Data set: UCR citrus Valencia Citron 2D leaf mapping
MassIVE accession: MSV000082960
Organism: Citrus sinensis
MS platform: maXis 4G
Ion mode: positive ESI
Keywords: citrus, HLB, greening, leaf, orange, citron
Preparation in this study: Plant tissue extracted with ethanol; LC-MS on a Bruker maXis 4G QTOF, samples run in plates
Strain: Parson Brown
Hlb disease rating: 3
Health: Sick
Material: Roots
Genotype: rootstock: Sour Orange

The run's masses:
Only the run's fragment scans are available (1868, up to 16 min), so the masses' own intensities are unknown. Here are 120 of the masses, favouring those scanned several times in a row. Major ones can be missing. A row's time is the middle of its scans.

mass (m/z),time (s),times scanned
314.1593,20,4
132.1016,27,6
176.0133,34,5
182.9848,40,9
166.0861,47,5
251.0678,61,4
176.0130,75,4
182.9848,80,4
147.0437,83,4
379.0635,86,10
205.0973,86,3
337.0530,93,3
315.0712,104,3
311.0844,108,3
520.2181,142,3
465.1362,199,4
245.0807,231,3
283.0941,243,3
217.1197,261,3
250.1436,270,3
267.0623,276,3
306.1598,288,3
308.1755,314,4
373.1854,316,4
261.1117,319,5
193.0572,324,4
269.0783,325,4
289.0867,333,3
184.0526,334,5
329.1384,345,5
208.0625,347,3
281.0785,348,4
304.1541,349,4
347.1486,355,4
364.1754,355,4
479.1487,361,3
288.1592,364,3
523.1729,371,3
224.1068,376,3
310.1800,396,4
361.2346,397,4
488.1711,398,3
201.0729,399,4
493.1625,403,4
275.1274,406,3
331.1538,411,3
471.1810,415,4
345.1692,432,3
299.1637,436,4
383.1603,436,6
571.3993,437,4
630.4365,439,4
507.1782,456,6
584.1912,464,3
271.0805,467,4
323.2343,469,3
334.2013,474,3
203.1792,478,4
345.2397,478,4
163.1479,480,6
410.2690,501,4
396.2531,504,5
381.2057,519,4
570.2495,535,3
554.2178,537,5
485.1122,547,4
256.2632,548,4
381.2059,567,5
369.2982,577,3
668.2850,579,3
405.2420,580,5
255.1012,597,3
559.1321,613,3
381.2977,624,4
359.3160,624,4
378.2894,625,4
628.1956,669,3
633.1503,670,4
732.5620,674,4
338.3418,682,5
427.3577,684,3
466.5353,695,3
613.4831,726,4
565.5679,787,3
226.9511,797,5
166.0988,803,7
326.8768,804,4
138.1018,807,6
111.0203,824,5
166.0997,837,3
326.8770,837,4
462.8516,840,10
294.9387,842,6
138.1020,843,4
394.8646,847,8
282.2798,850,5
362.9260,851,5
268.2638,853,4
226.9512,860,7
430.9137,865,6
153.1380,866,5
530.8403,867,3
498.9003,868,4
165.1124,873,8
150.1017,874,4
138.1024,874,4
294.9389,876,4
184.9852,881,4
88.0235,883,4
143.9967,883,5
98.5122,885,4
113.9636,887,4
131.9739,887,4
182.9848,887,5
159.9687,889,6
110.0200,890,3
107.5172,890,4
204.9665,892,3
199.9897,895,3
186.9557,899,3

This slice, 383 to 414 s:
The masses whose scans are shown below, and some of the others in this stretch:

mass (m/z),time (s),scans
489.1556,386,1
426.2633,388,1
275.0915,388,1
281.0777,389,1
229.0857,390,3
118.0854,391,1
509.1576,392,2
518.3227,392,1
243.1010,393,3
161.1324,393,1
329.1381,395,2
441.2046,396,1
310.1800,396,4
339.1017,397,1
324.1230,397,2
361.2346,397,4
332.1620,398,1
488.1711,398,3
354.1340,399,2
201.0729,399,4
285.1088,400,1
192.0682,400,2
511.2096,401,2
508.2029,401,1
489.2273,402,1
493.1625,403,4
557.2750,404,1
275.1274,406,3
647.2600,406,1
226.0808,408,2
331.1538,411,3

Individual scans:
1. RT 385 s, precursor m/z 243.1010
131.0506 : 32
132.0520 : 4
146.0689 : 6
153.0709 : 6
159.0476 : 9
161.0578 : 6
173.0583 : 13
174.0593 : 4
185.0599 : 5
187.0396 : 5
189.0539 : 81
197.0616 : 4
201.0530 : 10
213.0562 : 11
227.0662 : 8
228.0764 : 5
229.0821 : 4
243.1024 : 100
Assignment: The ion is C15H15O3+.
Assigned peaks: 153.0709: C12H9+ (C3H6O3 lost) | 173.0583: C11H9O2+ (C4H6O lost) | 185.0599: C12H9O2+ (C3H6O lost) | 187.0396: C11H7O3+ (C4H8 lost) | 189.0539: C11H9O3+ (C4H6 lost) | 201.0530: C12H9O3+ (C3H6 lost) | 213.0562: C13H9O3+ (C2H6 lost) | 243.1024: C15H15O3+ (precursor)

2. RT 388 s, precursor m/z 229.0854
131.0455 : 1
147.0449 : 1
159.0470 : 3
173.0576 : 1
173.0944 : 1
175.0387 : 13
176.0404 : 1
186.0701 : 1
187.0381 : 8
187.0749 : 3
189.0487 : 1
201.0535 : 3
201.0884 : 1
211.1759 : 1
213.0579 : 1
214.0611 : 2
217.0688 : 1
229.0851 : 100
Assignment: C14H13O3+; most likely C14H12O3 as [M+H]+. No structure assigned.
Chance of each structure for C14H12O3 [M+H]+: Seselin, CC1(C)C=Cc2c(ccc3ccc(=O)oc23)O1, p=10% | Xanthyletin, CC1(C)C=Cc2cc3ccc(=O)oc3cc2O1, p=10% | not listed, p=80%
Assigned peaks: 147.0449: C9H7O2+ (C5H6O lost) | 173.0944: C12H13O+ (C2O2 lost) | 175.0387: C10H7O3+ (C4H6 lost) | 187.0381: C11H7O3+ (C3H6 lost) | 187.0749: C12H11O2+ (C2H2O lost) | 201.0535: C12H9O3+ (C2H4 lost) | 229.0851: C14H13O3+ (precursor)

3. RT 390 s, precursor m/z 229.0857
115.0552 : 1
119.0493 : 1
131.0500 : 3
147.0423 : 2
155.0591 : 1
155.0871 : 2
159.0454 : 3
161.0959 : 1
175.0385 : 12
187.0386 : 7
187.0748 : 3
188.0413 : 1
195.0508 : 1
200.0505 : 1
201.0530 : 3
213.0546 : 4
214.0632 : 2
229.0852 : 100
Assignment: The ion is C14H13O3+.
Assigned peaks: 115.0552: C9H7+ | 119.0493: C8H7O+ | 131.0500: C9H7O+ (C5H6O2 lost) | 175.0385: C10H7O3+ (C4H6 lost) | 187.0386: C11H7O3+ (C3H6 lost) | 187.0748: C12H11O2+ (C2H2O lost) | 201.0530: C12H9O3+ (C2H4 lost) | 213.0546: C13H9O3+ (CH4 lost) | 229.0852: C14H13O3+ (precursor)

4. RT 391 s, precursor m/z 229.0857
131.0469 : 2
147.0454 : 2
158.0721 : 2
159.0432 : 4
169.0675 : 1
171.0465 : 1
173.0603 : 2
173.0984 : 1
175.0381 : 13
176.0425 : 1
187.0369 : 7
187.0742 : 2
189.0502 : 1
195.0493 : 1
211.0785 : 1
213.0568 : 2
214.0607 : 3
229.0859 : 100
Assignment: C14H13O3+; most likely C14H12O3 as [M+H]+. No structure assigned. This scan alone may not settle the call.
Chance of each structure for C14H12O3 [M+H]+: Seselin, CC1(C)C=Cc2c(ccc3ccc(=O)oc23)O1, p=8% | angenomalin, C=C(C)C1Cc2c(ccc3ccc(=O)oc23)O1, p=7% | not listed, p=85%
Assigned peaks: 147.0454: C9H7O2+ (C5H6O lost) | 159.0432: C10H7O2+ (C4H6O lost) | 173.0603: C11H9O2+ (C3H4O lost) | 175.0381: C10H7O3+ (C4H6 lost) | 187.0742: C12H11O2+ (C2H2O lost) | 229.0859: C14H13O3+ (precursor)

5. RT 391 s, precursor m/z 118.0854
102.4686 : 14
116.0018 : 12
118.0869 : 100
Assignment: Best ion formula, uncertain: C5H12NO2+. This scan alone may not settle the call.

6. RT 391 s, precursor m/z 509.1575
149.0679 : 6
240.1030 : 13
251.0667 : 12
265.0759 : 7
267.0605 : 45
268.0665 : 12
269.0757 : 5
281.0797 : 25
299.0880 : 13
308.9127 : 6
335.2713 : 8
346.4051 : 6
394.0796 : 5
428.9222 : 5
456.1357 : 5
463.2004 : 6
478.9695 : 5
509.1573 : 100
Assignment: Best ion formula, uncertain: C29H26NaO7+. This scan alone may not settle the call.
Assigned peaks: 251.0667: C14H12NaO3+ | 267.0605: C14H12NaO4+ | 269.0757: C14H14NaO4+ | 299.0880: C15H16NaO5+ | 509.1573: C29H26NaO7+ (precursor)

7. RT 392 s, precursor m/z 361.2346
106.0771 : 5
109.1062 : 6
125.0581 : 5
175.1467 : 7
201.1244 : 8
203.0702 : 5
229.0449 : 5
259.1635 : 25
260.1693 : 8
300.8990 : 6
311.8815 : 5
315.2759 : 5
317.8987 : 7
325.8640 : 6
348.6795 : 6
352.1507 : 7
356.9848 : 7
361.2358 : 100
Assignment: Best ion formula, uncertain: C20H34NaO4+. This scan alone may not settle the call.

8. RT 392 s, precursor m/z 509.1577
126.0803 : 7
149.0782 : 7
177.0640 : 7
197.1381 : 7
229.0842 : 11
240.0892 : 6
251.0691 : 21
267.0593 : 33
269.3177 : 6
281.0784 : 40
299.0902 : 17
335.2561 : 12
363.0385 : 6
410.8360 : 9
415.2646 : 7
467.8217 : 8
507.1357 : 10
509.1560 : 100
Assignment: Best ion formula, uncertain: C29H26NaO7+. This scan alone may not settle the call.

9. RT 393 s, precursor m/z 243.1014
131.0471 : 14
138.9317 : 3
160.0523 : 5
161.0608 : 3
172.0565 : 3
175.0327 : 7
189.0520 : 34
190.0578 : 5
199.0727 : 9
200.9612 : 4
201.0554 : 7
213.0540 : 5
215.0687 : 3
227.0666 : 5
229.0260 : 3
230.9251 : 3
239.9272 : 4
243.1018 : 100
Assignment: The ion is C15H15O3+. Possibly formed in the source.

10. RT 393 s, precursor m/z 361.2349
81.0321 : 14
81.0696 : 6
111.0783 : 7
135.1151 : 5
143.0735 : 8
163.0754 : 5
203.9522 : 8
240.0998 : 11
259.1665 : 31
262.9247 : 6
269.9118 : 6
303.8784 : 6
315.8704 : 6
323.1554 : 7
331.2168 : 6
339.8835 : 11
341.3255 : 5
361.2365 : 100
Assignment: Best ion formula, uncertain: C20H34NaO4+.

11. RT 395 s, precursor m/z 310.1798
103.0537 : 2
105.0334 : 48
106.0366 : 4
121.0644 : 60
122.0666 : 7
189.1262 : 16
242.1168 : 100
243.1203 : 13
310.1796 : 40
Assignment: The ion is C20H24NO2+.
Assigned peaks: 105.0334: C7H5O+ | 121.0644: C8H9O+ | 189.1262: C13H17O+ | 242.1168: C15H16NO2+ (C5H8 lost) | 310.1796: C20H24NO2+ (precursor)

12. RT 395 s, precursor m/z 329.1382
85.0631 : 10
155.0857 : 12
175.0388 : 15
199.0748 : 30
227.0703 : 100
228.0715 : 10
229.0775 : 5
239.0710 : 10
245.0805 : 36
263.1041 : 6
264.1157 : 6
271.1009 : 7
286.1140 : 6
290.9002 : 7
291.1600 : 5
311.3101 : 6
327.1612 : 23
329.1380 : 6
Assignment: The ion is C19H21O5+.
Chance of each structure for C19H22O6 [M+H-H2O]+: CC(C)CC(=O)OC1C(O)c2c(ccc3ccc(=O)oc23)OC1(C)C, p=8% | CC(C)CC(=O)OC1c2c(ccc3ccc(=O)oc23)OC(C)(C)C1O, p=5% | not listed, p=87%
Assigned peaks: 155.0857: C12H11+ | 175.0388: C10H7O3+ | 199.0748: C13H11O2+ | 227.0703: C14H11O3+ | 239.0710: C15H11O3+ (C4H10O2 lost) | 245.0805: C14H13O4+ (C5H8O lost) | 263.1041: C18H15O2+ | 329.1380: C19H21O5+ (precursor)

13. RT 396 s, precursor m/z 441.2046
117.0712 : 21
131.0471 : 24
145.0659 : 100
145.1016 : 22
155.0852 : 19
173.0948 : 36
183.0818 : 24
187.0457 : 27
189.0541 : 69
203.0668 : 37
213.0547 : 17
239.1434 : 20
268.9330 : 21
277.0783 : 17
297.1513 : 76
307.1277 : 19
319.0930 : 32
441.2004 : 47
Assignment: Low-mass fragments fit 145.1016 C11H13+. Candidate ion formulas, none certain: C21H33N2O6S+, score 0.08.

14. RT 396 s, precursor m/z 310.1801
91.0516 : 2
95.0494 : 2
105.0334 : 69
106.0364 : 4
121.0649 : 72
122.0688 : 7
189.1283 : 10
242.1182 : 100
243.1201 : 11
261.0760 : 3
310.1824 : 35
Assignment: The ion is C20H24NO2+.
Assigned peaks: 105.0334: C7H5O+ | 121.0649: C8H9O+ | 189.1283: C13H17O+ | 242.1182: C15H16NO2+ (C5H8 lost) | 310.1824: C20H24NO2+ (precursor)

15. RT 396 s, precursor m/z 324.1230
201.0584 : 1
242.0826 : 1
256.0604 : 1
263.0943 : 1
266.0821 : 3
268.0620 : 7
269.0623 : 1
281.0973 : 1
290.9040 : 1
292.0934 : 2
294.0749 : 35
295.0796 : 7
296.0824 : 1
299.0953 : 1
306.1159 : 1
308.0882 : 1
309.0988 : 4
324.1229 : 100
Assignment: The ion is C19H18NO4+.
Assigned peaks: 266.0821: C16H12NO3+ (C3H6O lost) | 268.0620: C15H10NO4+ (C4H8 lost) | 294.0749: C17H12NO4+ (C2H6 lost) | 324.1229: C19H18NO4+ (precursor)

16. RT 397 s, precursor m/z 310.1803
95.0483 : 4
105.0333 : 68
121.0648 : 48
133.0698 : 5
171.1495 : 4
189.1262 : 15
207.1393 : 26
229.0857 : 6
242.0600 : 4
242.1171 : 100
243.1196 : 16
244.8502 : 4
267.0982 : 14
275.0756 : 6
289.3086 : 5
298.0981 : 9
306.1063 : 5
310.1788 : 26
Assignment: The ion is C20H24NO2+.
Assigned peaks: 105.0333: C7H5O+ | 121.0648: C8H9O+ | 189.1262: C13H17O+ | 207.1393: C13H19O2+ | 242.1171: C15H16NO2+ (C5H8 lost) | 310.1788: C20H24NO2+ (precursor)

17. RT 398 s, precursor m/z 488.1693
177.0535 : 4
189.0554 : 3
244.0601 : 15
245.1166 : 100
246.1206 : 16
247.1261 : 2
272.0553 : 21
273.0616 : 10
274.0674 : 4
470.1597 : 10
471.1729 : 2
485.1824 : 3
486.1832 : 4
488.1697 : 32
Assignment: Candidate ion formulas, none certain: C20H30N3O9S+, score 0.13.

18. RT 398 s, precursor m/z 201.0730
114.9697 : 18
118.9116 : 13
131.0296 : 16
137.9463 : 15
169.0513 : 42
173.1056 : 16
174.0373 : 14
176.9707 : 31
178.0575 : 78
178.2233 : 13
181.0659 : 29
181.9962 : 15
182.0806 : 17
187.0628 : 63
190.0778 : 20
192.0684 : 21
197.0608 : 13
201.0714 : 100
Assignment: Losses from the precursor: HF to 181.0659.

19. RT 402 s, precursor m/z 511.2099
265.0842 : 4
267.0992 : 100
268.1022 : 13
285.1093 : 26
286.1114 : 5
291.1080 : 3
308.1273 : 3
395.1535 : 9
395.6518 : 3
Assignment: Best ion formula, uncertain: C30H32NaO6+.

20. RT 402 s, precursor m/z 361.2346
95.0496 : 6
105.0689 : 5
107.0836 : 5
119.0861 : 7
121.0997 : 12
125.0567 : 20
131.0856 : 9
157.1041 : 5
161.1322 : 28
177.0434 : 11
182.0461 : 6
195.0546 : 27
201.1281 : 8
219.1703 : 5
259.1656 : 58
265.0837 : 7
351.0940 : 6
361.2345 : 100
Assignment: Best ion formula, uncertain: C20H34NaO4+.
Assigned peaks: 95.0496: C6H7O+ | 105.0689: C8H9+ | 119.0861: C9H11+ | 125.0567: C5H10NaO2+ | 131.0856: C10H11+ | 161.1322: C12H17+ | 219.1703: C13H24NaO+ | 259.1656: C15H24NaO2+ | 361.2345: C20H34NaO4+ (precursor)

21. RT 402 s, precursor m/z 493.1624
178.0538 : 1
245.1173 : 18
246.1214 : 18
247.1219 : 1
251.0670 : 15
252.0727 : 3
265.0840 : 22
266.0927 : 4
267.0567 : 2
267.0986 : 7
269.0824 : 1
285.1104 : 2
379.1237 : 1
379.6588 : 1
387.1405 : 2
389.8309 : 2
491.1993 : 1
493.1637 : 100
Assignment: C29H26NaO6+; most likely C29H26O6 as [M+Na]+. No structure assigned. This scan alone may not settle the call.
Assigned peaks: 245.1173: C15H17O3+ | 251.0670: C14H12NaO3+ | 267.0986: C15H16NaO3+ | 269.0824: C16H13O4+ | 387.1405: C28H19O2+ | 493.1637: C29H26NaO6+ (precursor)

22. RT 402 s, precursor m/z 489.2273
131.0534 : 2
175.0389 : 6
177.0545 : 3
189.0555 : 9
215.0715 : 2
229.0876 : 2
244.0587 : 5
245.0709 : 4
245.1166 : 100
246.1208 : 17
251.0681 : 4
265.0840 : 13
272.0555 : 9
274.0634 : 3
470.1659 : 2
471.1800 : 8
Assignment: Best ion formula, uncertain: C30H33O6+.
Assigned peaks: 175.0389: C10H7O3+ | 189.0555: C11H9O3+ | 245.1166: C15H17O3+ | 251.0681: C16H11O3+ | 265.0840: C17H13O3+

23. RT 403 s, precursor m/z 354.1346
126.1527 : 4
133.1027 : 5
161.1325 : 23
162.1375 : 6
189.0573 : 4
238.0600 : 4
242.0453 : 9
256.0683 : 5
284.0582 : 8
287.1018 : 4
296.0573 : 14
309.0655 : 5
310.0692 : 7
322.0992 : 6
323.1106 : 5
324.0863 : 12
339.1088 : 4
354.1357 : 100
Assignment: Best ion formula, uncertain: C20H20NO5+. This scan alone may not settle the call.

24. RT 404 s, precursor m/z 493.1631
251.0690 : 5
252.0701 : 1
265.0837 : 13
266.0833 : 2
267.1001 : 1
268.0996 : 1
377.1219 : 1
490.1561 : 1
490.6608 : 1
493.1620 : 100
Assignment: C29H26NaO6+; most likely C29H26O6 as [M+Na]+. No structure assigned.

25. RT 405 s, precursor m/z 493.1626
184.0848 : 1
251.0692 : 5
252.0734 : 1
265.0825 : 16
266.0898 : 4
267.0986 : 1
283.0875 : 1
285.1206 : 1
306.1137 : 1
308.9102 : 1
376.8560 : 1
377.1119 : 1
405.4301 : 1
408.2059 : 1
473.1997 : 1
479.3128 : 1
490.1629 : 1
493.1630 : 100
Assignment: C29H26NaO6+; most likely C29H26O6 as [M+Na]+. No structure assigned.
Assigned peaks: 265.0825: C15H14NaO3+ | 267.0986: C15H16NaO3+ | 493.1630: C29H26NaO6+ (precursor)

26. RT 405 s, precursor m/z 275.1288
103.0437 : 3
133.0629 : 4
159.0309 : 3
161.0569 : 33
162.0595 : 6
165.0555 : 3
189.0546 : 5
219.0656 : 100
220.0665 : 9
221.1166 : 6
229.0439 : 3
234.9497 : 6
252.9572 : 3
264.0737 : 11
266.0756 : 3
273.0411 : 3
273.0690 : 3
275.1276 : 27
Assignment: C16H19O4+; most likely C16H18O4 as [M+H]+. No structure assigned. This scan alone may not settle the call.
Chance of each structure for C16H18O4 [M+H]+: Coumurrayin, COc1cc(OC)c2ccc(=O)oc2c1CC=C(C)C, p=25% | COc1ccc2oc(=O)c(CC=C(C)C)c(O)c2c1C, p=3% | not listed, p=72%
Assigned peaks: 189.0546: C11H9O3+ (C5H10O lost) | 219.0656: C12H11O4+ (C4H8 lost) | 221.1166: C13H17O3+ (C3H2O lost) | 275.1276: C16H19O4+ (precursor)

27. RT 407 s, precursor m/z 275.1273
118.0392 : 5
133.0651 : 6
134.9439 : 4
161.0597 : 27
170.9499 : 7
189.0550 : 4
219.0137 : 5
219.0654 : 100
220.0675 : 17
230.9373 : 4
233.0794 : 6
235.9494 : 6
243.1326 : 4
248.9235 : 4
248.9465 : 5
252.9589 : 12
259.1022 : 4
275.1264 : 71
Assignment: C16H19O4+; most likely C16H18O4 as [M+H]+. No structure assigned. This scan alone may not settle the call.
Chance of each structure for C16H18O4 [M+H]+: Coumurrayin, COc1cc(OC)c2ccc(=O)oc2c1CC=C(C)C, p=25% | COc1ccc2oc(=O)c(CC=C(C)C)c(O)c2c1C, p=3% | not listed, p=72%
Assigned peaks: 133.0651: C9H9O+ | 161.0597: C10H9O2+ | 189.0550: C11H9O3+ (C5H10O lost) | 219.0654: C12H11O4+ (C4H8 lost) | 233.0794: C13H13O4+ (C3H6 lost) | 275.1264: C16H19O4+ (precursor)

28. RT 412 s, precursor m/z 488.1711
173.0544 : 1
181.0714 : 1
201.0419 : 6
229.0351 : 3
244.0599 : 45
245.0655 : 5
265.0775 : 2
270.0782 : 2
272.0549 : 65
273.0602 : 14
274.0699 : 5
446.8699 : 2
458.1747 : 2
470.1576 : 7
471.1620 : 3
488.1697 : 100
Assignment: Ion C21H23FN7O6+; neutral C21H22FN7O6, RDBE 14; structure open.
Assigned peaks: 470.1576: C21H21FN7O5+ (H2O lost) | 488.1697: C21H23FN7O6+ (precursor)

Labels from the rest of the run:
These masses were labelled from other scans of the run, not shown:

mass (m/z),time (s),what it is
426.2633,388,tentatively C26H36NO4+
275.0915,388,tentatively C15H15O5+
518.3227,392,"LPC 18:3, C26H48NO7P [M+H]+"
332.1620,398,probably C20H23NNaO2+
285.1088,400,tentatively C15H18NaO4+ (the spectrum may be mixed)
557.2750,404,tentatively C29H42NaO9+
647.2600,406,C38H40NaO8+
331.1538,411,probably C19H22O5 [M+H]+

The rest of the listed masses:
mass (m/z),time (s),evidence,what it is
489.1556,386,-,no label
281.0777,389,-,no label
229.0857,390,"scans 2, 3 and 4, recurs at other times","probably C14H12O3 [M+H]+ (perhaps background, or a peak's tail)"
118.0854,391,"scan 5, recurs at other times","tentatively C5H12NO2+ (perhaps background, or a peak's tail)"
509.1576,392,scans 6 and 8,tentatively C29H26NaO7+
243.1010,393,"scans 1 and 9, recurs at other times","C15H15O3+ (perhaps background, or a peak's tail)"
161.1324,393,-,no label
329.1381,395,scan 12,C19H21O5+
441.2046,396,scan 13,no label
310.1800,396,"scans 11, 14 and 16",C20H24NO2+
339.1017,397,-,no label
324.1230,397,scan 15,C19H18NO4+
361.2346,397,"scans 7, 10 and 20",tentatively C20H34NaO4+
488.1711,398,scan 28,C21H23FN7O6+
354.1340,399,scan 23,tentatively C20H20NO5+
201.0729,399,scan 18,no label
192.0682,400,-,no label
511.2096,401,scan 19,tentatively C30H32NaO6+
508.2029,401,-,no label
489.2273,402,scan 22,tentatively C30H33O6+
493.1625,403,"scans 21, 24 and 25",probably C29H26O6 [M+Na]+
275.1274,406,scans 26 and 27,probably C16H18O4 [M+H]+
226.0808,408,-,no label